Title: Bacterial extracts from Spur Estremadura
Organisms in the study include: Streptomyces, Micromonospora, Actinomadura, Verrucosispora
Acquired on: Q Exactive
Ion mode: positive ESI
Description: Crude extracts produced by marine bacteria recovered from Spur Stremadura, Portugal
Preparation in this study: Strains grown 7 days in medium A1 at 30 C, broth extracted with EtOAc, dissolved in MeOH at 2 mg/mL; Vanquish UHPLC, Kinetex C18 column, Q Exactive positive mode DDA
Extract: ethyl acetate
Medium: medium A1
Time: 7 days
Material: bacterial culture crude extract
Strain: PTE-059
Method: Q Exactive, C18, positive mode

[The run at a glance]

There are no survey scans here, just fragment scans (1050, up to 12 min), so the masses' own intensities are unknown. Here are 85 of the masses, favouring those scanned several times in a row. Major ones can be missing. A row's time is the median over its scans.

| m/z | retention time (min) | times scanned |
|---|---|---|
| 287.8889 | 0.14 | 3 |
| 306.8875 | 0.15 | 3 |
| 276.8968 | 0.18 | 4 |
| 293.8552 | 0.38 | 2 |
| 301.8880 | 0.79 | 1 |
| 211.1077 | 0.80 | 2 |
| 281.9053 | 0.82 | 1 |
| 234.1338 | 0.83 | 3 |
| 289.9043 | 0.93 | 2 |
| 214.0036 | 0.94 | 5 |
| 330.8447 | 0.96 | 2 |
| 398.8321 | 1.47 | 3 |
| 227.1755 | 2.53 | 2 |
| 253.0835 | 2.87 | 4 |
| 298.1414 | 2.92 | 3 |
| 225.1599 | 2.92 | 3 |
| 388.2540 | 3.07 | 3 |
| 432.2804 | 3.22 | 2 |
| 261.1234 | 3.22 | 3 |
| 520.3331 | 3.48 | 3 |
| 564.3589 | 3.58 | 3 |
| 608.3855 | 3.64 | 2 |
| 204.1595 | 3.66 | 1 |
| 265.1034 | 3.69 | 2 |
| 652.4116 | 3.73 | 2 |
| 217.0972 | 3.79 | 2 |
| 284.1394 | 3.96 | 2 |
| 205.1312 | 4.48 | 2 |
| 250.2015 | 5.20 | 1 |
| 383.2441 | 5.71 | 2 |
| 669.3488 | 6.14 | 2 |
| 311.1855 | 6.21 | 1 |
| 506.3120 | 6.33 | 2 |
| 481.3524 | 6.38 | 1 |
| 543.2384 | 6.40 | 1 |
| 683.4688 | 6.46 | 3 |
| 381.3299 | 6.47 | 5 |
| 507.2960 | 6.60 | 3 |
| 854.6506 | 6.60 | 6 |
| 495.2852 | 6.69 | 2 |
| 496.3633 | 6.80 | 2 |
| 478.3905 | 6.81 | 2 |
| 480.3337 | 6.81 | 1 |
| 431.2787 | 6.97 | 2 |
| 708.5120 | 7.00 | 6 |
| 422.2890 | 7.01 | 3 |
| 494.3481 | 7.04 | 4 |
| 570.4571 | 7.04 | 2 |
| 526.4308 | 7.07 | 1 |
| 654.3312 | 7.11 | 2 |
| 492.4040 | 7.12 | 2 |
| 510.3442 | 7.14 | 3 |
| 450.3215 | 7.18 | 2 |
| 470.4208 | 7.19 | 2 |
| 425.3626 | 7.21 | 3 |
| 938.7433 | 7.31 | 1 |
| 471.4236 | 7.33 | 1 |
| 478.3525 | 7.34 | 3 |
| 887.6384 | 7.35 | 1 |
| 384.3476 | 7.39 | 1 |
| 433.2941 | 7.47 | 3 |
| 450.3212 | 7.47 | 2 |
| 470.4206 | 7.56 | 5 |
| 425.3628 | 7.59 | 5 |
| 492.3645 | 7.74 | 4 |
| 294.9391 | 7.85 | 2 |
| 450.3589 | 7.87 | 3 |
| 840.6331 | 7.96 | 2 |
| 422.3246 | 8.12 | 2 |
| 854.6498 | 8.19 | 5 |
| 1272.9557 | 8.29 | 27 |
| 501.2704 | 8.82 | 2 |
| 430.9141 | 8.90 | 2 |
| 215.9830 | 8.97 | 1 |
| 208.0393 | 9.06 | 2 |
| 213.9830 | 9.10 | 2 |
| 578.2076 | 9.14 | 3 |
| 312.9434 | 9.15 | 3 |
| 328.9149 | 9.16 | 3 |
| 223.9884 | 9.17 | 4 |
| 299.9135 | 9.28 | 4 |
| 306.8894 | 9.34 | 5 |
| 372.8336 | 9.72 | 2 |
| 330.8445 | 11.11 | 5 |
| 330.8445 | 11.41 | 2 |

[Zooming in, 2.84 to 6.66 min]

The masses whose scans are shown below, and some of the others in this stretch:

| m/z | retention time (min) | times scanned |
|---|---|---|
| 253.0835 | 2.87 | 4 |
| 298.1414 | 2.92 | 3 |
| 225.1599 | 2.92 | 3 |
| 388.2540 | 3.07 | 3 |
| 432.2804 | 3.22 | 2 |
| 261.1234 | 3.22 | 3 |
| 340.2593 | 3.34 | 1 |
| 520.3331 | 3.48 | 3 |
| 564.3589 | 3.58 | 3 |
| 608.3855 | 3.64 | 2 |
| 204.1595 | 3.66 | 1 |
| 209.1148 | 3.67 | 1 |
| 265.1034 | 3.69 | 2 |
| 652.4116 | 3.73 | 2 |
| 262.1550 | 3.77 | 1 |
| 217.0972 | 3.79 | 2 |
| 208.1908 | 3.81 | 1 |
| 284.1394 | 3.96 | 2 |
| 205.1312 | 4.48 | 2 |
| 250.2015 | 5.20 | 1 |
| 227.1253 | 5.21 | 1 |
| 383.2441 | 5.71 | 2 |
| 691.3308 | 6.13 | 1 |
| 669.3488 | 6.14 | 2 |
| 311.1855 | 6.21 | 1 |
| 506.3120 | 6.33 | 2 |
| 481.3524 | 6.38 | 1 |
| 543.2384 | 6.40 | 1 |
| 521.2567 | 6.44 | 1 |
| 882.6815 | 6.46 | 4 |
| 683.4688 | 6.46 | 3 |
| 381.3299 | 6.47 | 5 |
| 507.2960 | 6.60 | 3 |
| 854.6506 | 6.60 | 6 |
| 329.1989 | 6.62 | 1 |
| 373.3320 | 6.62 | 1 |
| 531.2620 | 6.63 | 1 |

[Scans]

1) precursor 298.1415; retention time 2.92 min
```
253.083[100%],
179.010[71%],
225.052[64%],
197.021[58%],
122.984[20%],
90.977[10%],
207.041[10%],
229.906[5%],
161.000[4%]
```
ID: Ranked ion formulas (unconfirmed): C11H25NO6P+, score 0.14. Neutral losses: C2H7N to 253.083.

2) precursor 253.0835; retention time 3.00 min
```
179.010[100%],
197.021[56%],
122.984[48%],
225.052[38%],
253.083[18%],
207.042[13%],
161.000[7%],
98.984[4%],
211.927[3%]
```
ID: Likely formula C9H17O6P ([M+H]+, ion C9H18O6P+). Class: Keto acids and derivatives.
Annotated peaks:
m/z 253.083 C9H18O6P+ precursor
m/z 225.052 C7H14O6P+
m/z 207.042 C7H12O5P+
m/z 197.021 C5H10O6P+
m/z 179.010 C5H8O5P+
m/z 122.984 C2H4O4P+
Structure candidates for C9H17O6P [M+H]+, most likely first:
3-diethoxyphosphoryl-5-(hydroxymethyl)oxolan-2-one, CCOP(=O)(OCC)C1CC(CO)OC1=O, p=0.17
CCOP(=O)(CC(=O)C(C)C(=O)O)OCC (in silico), p=0.09
not listed, p=0.74

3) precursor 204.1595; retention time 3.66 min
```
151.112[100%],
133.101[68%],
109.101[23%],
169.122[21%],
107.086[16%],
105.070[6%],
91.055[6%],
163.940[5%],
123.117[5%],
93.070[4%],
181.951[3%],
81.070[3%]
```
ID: The ion is C10H22NO3+.
Annotated peaks:
m/z 169.122 C10H17O2+
m/z 151.112 C10H15O+
m/z 133.101 C10H13+
m/z 123.117 C9H15+
m/z 109.101 C8H13+
m/z 107.086 C8H11+
m/z 105.070 C8H9+
m/z 91.055 C7H7+

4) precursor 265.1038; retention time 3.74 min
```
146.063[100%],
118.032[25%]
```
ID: Ion formula probably C10H21N2O2S2+.
Annotated peaks:
m/z 146.063 C6H12NOS+
m/z 118.032 C4H8NOS+
Structure candidates for C10H20N2O2S2 [M+H]+, most likely first:
N-[2-(2-acetamidoethyldisulfanyl)ethyl]-2-methylpropanamide, CC(=O)NCCSSCCNC(=O)C(C)C, p=0.45
not listed, p=0.55

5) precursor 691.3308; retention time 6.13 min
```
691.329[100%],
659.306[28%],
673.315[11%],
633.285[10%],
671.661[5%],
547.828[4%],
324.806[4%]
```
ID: The ion is C34H52NaO13+. This ion alone may not settle the call.

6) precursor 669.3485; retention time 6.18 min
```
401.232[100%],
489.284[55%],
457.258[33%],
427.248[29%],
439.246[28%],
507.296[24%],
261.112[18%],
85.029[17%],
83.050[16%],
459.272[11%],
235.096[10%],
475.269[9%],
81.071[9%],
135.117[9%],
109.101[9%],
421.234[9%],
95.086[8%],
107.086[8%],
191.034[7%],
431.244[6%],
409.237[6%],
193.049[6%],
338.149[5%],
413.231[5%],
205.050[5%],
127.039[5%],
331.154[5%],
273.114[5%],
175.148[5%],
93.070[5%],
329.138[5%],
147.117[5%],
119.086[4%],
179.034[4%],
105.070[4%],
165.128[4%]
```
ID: The ion is C34H53O13+.
Annotated peaks:
m/z 507.296 C28H43O8+
m/z 489.284 C28H41O7+
m/z 475.269 C27H39O7+
m/z 457.258 C27H37O6+
m/z 431.244 C25H35O6+
m/z 427.248 C26H35O5+
m/z 413.231 C25H33O5+
m/z 401.232 C24H33O5+
m/z 331.154 C19H23O5+
m/z 329.138 C19H21O5+
m/z 273.114 C16H17O4+
m/z 261.112 C15H17O4+
m/z 235.096 C13H15O4+
m/z 205.050 C11H9O4+
m/z 193.049 C10H9O4+
m/z 191.034 C10H7O4+
m/z 179.034 C9H7O4+
m/z 175.148 C13H19+
m/z 147.117 C11H15+
m/z 135.117 C10H15+
m/z 127.039 C6H7O3+
m/z 119.086 C9H11+
m/z 109.101 C8H13+
m/z 107.086 C8H11+
m/z 105.070 C8H9+
m/z 95.086 C7H11+
m/z 93.070 C7H9+
m/z 85.029 C4H5O2+
m/z 83.050 C5H7O+
m/z 81.071 C6H9+

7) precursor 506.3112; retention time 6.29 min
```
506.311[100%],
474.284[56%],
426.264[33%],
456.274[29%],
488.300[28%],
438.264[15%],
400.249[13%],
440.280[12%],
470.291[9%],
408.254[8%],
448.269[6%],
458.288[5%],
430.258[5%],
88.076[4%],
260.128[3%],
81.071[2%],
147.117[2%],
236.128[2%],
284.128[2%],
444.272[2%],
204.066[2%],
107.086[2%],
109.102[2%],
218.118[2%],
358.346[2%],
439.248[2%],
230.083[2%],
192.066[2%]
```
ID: The ion is C28H44NO7+.
Annotated peaks:
m/z 506.311 C28H44NO7+ precursor
m/z 488.300 C28H42NO6+
m/z 474.284 C27H40NO6+
m/z 470.291 C28H40NO5+
m/z 456.274 C27H38NO5+
m/z 448.269 C25H38NO6+
m/z 440.280 C27H38NO4+
m/z 438.264 C27H36NO4+
m/z 430.258 C25H36NO5+
m/z 426.264 C26H36NO4+
m/z 408.254 C26H34NO3+
m/z 400.249 C24H34NO4+
m/z 260.128 C15H18NO3+
m/z 236.128 C13H18NO3+
m/z 147.117 C11H15+
m/z 88.076 C4H10NO+
m/z 81.071 C6H9+

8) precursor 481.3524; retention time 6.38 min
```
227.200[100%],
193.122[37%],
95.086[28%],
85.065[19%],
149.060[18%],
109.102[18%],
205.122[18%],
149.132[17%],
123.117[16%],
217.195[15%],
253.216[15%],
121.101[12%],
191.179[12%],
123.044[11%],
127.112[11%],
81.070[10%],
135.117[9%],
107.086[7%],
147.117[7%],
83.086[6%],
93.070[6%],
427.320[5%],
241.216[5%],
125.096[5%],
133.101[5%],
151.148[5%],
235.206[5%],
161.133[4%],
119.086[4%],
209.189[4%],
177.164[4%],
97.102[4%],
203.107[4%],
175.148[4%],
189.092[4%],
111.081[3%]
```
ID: Tentatively Baulamycin A, CCC(=O)C(C)CC(C)CC(C)CCC(O)CC(O)C(CC(C)C)C(O)c1cc(O)cc(O)c1 or a related isomer (C28H48O6, [M+H]+). Class: Fatty Acyls.
Annotated peaks:
m/z 427.320 C28H43O3+
m/z 253.216 C16H29O2+
m/z 241.216 C15H29O2+
m/z 235.206 C16H27O+
m/z 227.200 C14H27O2+
m/z 217.195 C16H25+
m/z 209.189 C14H25O+
m/z 205.122 C13H17O2+
m/z 193.122 C12H17O2+
m/z 191.179 C14H23+
m/z 161.133 C12H17+
m/z 151.148 C11H19+
m/z 149.132 C11H17+
m/z 149.060 C9H9O2+
m/z 147.117 C11H15+
m/z 135.117 C10H15+
m/z 133.101 C10H13+
m/z 127.112 C8H15O+
m/z 125.096 C8H13O+
m/z 123.117 C9H15+
m/z 123.044 C7H7O2+
m/z 121.101 C9H13+
m/z 119.086 C9H11+
m/z 109.102 C8H13+
m/z 107.086 C8H11+
m/z 95.086 C7H11+
m/z 93.070 C7H9+
m/z 85.065 C5H9O+
m/z 83.086 C6H11+
m/z 81.070 C6H9+
Structure candidates for C28H48O6 [M+H]+, most likely first:
Baulamycin A, CCC(=O)C(C)CC(C)CC(C)CCC(O)CC(O)C(CC(C)C)C(O)c1cc(O)cc(O)c1, p=0.40
CCC(=O)C(C)CC(C)CC(C)CCC(O)CC(O)C(C(C)CC)C(O)c1cc(O)cc(O)c1, p=0.08
not listed, p=0.52

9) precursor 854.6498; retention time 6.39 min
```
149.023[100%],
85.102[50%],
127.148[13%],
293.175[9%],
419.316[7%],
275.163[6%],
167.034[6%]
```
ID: Tentatively Diisononyl phthalate, CC(C)CCCCCCOC(=O)c1ccccc1C(=O)OCCCCCCC(C)C or a related isomer (C26H42O4, [2M+NH4]+). Class: Benzene and substituted derivatives. This ion alone may not settle the call.
Annotated peaks:
m/z 419.316 C26H43O4+
m/z 293.175 C17H25O4+
m/z 275.163 C17H23O3+
m/z 167.034 C8H7O4+
m/z 149.023 C8H5O3+
m/z 127.148 C9H19+
m/z 85.102 C6H13+

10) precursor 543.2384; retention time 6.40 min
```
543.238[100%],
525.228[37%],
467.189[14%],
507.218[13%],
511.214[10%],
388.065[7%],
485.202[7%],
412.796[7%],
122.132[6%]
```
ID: Ranked ion formulas (unconfirmed): C28H40NaO7S+, score 0.10. Neutral losses: H2O to 525.228, CH4O to 511.214, 2 H2O to 507.218.

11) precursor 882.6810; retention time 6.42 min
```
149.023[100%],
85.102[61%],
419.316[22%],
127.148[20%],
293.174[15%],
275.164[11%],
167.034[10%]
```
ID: Small ions: 127.148 C9H19+, 85.102 C6H13+.

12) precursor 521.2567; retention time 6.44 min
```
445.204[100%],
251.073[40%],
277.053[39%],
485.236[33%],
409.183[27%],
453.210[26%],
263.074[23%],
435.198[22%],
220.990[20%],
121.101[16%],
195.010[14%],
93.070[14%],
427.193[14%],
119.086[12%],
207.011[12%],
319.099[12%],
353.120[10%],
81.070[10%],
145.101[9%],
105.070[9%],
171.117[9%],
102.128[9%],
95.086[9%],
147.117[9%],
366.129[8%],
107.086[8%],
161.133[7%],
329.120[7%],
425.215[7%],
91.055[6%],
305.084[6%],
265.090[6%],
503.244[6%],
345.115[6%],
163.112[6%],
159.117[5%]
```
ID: Ranked ion formulas (unconfirmed): C28H41O7S+, score 0.55. The first would be C28H40O7S as [M+H]+. Assuming C28H41O7S+: assigned product ions: 485.236 C28H37O5S+, 453.210 C27H33O4S+, 445.204 C25H33O5S+, 435.198 C27H31O3S+, 427.193 C25H31O4S+, 425.215 C26H33O3S+, 409.183 C25H29O3S+, 345.115 C19H21O4S+, 329.120 C19H21O3S+, 319.099 C17H19O4S+, 305.084 C16H17O4S+, 277.053 C14H13O4S+, 265.090 C14H17O3S+, 263.074 C14H15O3S+, 251.073 C13H15O3S+, 207.011 C10H7O3S+, 195.010 C9H7O3S+, 171.117 C13H15+, 163.112 C11H15O+, 161.133 C12H17+, 159.117 C12H15+, 147.117 C11H15+, 145.101 C11H13+, 121.101 C9H13+, 119.086 C9H11+, 107.086 C8H11+, 105.070 C8H9+, 95.086 C7H11+, 93.070 C7H9+, 91.055 C7H7+, 81.070 C6H9+. Neutral losses: 2 H2O to 485.236.

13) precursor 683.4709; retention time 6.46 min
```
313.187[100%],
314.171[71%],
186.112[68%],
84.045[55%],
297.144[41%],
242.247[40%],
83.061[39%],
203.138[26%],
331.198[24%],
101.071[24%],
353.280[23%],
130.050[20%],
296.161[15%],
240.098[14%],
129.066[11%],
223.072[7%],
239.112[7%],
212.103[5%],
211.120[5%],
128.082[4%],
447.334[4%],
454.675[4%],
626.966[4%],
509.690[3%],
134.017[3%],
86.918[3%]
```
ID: Ion formula probably C34H63N6O8+.
Annotated peaks:
m/z 353.280 C20H37N2O3+
m/z 331.198 C14H27N4O5+
m/z 314.171 C14H24N3O5+
m/z 297.144 C14H21N2O5+
m/z 296.161 C14H22N3O4+
m/z 242.247 C15H32NO+
m/z 240.098 C10H14N3O4+
m/z 239.112 C9H19O7+
m/z 223.072 C10H11N2O4+
m/z 212.103 C9H14N3O3+
m/z 211.120 C9H15N4O2+
m/z 203.138 C9H19N2O3+
m/z 186.112 C9H16NO3+
m/z 130.050 C5H8NO3+
m/z 129.066 C5H9N2O2+
m/z 128.082 C5H10N3O+
m/z 101.071 C4H9N2O+
m/z 84.045 C4H6NO+
m/z 83.061 C4H7N2+

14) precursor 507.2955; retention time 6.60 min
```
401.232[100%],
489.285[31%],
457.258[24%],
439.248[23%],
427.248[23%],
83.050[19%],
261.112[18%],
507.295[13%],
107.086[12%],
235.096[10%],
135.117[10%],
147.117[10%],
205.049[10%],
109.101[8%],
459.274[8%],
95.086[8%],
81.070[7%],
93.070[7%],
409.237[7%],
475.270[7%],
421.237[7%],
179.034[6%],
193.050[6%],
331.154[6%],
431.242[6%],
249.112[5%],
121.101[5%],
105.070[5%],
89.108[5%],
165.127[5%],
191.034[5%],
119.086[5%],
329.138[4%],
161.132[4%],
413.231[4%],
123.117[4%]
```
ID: The ion is C28H43O8+.
Annotated peaks:
m/z 507.295 C28H43O8+ precursor
m/z 489.285 C28H41O7+
m/z 475.270 C27H39O7+
m/z 459.274 C27H39O6+
m/z 457.258 C27H37O6+
m/z 439.248 C27H35O5+
m/z 431.242 C25H35O6+
m/z 427.248 C26H35O5+
m/z 421.237 C27H33O4+
m/z 413.231 C25H33O5+
m/z 409.237 C26H33O4+
m/z 401.232 C24H33O5+
m/z 331.154 C19H23O5+
m/z 261.112 C15H17O4+
m/z 249.112 C14H17O4+
m/z 235.096 C13H15O4+
m/z 205.049 C11H9O4+
m/z 193.050 C10H9O4+
m/z 191.034 C10H7O4+
m/z 179.034 C9H7O4+
m/z 165.127 C11H17O+
m/z 161.132 C12H17+
m/z 147.117 C11H15+
m/z 135.117 C10H15+
m/z 121.101 C9H13+
m/z 119.086 C9H11+
m/z 109.101 C8H13+
m/z 107.086 C8H11+
m/z 105.070 C8H9+
m/z 95.086 C7H11+
m/z 93.070 C7H9+
m/z 83.050 C5H7O+
m/z 81.070 C6H9+

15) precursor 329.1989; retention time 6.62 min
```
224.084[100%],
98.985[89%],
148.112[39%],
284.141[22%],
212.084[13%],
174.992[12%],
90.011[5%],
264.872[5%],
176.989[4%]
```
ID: Neutral losses: C2H7N to 284.141. Small ions: 148.112 C10H14N+.

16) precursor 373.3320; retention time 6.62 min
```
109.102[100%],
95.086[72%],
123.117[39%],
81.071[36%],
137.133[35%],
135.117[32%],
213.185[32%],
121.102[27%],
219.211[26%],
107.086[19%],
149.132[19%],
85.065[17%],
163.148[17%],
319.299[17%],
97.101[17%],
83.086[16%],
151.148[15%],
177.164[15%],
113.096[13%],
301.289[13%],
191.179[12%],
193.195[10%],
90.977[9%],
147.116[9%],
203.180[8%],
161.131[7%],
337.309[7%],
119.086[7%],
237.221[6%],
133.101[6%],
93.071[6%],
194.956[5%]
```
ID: Likely formula C22H44O4 ([M+H]+, ion C22H45O4+).
Annotated peaks:
m/z 319.299 C22H39O+
m/z 301.289 C22H37+
m/z 213.185 C13H25O2+
m/z 203.180 C15H23+
m/z 193.195 C14H25+
m/z 191.179 C14H23+
m/z 177.164 C13H21+
m/z 163.148 C12H19+
m/z 151.148 C11H19+
m/z 149.132 C11H17+
m/z 137.133 C10H17+
m/z 135.117 C10H15+
m/z 133.101 C10H13+
m/z 123.117 C9H15+
m/z 121.102 C9H13+
m/z 119.086 C9H11+
m/z 113.096 C7H13O+
m/z 109.102 C8H13+
m/z 107.086 C8H11+
m/z 97.101 C7H13+
m/z 95.086 C7H11+
m/z 93.071 C7H9+
m/z 85.065 C5H9O+
m/z 83.086 C6H11+
m/z 81.071 C6H9+

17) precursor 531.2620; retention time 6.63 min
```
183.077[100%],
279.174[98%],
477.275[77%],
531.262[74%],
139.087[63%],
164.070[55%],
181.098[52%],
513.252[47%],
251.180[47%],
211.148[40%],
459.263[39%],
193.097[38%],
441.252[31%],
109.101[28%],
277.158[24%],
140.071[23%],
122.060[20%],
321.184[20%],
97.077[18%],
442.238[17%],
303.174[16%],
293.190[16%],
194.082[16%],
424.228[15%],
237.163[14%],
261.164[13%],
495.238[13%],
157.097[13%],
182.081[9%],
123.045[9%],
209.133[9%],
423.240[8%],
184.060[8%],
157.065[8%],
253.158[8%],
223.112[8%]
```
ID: Likely formula C29H39ClN2O5 ([M+H]+, ion C29H40ClN2O5+). Class: Prenol lipids.
Annotated peaks:
m/z 531.262 C29H40ClN2O5+ precursor
m/z 513.252 C29H38ClN2O4+
m/z 477.275 C29H37N2O4+
m/z 424.228 C26H33ClN2O+•
m/z 423.240 C23H36ClN2O3+
m/z 303.174 C22H23O+
m/z 293.190 C21H25O+
m/z 279.174 C20H23O+
m/z 261.164 C20H21+
m/z 251.180 C19H23+
m/z 237.163 C18H21+
m/z 223.112 C16H15O+
m/z 211.148 C16H19+
m/z 209.133 C16H17+
m/z 194.082 C10H12NO3+
m/z 193.097 C10H13N2O2+
m/z 184.060 C8H10NO4+
m/z 183.077 C8H11N2O3+
m/z 182.081 C9H12NO3+
m/z 181.098 C9H13N2O2+
m/z 164.070 C9H10NO2+
m/z 157.097 C7H13N2O2+
m/z 157.065 C11H9O+
m/z 140.071 C7H10NO2+
m/z 139.087 C7H11N2O+
m/z 123.045 C7H7O2+
m/z 122.060 C7H8NO+
m/z 109.101 C8H13+
m/z 97.077 C5H9N2+
Structure candidates for C29H39ClN2O5 [M+H]+, most likely first:
capsimycin D, CCC1C(C)CC2C3CC4C=CC(=O)C5=C(O)C(CCCNC(=O)C=CCC4C3C(O)C(Cl)C12)NC5=O, p=0.25
pactamide F, CCC1CC2CC3C4CC=CC(=O)NCCCC5NC(=O)C(=C5O)C(=O)C=CC4CCC3C2C1(O)CCl, p=0.12
not listed, p=0.63

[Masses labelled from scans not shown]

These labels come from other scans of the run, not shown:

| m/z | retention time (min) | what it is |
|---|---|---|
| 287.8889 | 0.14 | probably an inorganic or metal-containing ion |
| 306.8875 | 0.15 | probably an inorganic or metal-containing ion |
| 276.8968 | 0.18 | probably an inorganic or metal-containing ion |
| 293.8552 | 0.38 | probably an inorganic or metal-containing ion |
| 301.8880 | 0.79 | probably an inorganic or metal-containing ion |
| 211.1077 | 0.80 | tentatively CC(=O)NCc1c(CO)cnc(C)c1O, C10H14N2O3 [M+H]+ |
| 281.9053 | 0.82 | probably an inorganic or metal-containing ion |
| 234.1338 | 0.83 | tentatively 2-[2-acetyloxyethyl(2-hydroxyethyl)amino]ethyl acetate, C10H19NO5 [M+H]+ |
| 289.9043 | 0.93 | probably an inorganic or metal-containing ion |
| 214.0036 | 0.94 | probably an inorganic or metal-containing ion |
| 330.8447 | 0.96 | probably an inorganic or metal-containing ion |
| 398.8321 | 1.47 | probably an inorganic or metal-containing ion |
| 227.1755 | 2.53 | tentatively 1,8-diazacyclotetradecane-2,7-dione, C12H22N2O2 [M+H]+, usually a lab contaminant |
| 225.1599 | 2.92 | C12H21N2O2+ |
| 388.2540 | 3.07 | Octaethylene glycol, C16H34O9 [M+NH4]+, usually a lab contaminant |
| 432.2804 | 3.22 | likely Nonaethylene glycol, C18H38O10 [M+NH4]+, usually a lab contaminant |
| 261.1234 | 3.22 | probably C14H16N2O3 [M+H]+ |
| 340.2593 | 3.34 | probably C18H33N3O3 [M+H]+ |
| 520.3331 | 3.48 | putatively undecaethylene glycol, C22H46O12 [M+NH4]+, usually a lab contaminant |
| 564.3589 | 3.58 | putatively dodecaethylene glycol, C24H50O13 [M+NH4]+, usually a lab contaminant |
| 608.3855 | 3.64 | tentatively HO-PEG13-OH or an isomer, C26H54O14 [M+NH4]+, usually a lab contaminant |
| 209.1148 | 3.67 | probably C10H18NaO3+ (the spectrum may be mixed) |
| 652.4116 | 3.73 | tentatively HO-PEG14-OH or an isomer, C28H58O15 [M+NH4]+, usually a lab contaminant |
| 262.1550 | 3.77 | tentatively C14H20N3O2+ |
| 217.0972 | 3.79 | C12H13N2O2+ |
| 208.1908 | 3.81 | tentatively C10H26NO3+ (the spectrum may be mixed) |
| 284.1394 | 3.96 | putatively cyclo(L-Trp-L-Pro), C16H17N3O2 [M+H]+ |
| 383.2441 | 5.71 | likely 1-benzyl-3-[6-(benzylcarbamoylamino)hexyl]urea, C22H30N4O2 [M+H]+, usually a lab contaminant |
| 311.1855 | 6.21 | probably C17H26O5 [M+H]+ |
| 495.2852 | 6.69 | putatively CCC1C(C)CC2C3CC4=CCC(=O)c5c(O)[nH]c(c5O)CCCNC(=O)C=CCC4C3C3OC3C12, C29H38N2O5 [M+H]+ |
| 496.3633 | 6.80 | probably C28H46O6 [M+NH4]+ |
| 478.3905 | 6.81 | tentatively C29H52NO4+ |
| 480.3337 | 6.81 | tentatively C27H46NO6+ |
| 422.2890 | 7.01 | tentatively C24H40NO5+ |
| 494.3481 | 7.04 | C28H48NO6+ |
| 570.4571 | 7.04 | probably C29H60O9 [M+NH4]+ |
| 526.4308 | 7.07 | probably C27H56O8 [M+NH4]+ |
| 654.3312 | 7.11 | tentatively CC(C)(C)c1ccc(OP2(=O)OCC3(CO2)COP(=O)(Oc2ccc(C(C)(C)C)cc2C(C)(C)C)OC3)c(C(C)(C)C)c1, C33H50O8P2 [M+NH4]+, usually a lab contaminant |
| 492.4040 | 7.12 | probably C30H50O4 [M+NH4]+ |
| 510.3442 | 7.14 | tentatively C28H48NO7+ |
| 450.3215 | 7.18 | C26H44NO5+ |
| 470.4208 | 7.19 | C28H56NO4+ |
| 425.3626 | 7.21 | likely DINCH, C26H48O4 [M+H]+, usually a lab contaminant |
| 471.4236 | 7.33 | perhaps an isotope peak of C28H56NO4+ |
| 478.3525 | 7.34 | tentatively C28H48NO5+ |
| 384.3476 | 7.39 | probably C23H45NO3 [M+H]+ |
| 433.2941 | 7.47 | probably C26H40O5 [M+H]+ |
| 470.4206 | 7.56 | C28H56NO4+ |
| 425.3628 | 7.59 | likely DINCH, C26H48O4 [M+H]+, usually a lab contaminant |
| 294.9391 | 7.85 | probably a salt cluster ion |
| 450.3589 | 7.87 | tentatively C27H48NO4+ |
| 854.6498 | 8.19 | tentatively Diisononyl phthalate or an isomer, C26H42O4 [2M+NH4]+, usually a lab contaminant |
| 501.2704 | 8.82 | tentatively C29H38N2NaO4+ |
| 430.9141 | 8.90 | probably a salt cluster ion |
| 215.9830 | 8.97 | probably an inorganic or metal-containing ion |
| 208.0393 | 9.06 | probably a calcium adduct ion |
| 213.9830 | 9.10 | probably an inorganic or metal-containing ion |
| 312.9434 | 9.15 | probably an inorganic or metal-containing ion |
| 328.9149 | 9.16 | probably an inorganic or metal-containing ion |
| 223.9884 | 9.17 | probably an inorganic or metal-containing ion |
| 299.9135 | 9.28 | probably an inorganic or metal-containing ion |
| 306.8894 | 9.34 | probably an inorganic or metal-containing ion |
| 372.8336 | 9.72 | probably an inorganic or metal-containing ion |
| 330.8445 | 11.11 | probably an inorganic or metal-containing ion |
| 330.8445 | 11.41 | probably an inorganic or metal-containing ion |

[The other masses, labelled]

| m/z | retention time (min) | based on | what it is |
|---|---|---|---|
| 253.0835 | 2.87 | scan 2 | probably C9H17O6P [M+H]+ |
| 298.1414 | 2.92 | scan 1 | unknown |
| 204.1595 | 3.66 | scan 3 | C10H22NO3+ |
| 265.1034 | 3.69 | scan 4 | tentatively C10H21N2O2S2+ |
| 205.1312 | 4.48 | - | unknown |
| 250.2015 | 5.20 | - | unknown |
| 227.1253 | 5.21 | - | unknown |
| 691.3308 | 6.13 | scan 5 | probably C34H52NaO13+ |
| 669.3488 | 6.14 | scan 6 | C34H53O13+ |
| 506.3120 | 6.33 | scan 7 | C28H44NO7+ |
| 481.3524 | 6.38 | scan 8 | tentatively Baulamycin A or an isomer, C28H48O6 [M+H]+ |
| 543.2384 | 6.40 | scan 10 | unknown |
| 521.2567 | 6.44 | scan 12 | unknown |
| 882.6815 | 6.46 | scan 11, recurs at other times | unknown (perhaps background, or a peak's tail) |
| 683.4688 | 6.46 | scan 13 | tentatively C34H63N6O8+ |
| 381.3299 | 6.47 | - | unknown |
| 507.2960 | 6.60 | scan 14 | C28H43O8+ |
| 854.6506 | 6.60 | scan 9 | tentatively Diisononyl phthalate or an isomer, C26H42O4 [2M+NH4]+, usually a lab contaminant |
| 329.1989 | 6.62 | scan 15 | unknown |
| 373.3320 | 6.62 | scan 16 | probably C22H44O4 [M+H]+ |
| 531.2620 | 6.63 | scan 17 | probably C29H39ClN2O5 [M+H]+ |
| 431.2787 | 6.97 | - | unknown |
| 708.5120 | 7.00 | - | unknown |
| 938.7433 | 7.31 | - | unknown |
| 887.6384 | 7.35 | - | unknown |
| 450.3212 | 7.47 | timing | probably [M+NH4]+ of the molecule that gives 433.2941 (C26H40O5) |
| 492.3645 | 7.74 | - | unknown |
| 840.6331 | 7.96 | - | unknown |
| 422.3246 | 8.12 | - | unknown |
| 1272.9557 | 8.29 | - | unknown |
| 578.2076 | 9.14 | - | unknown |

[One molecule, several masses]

- At 7.47 min, 2 masses probably come from one molecule, C26H40O5: 433.2941 [M+H]+ and 450.3212 [M+NH4]+.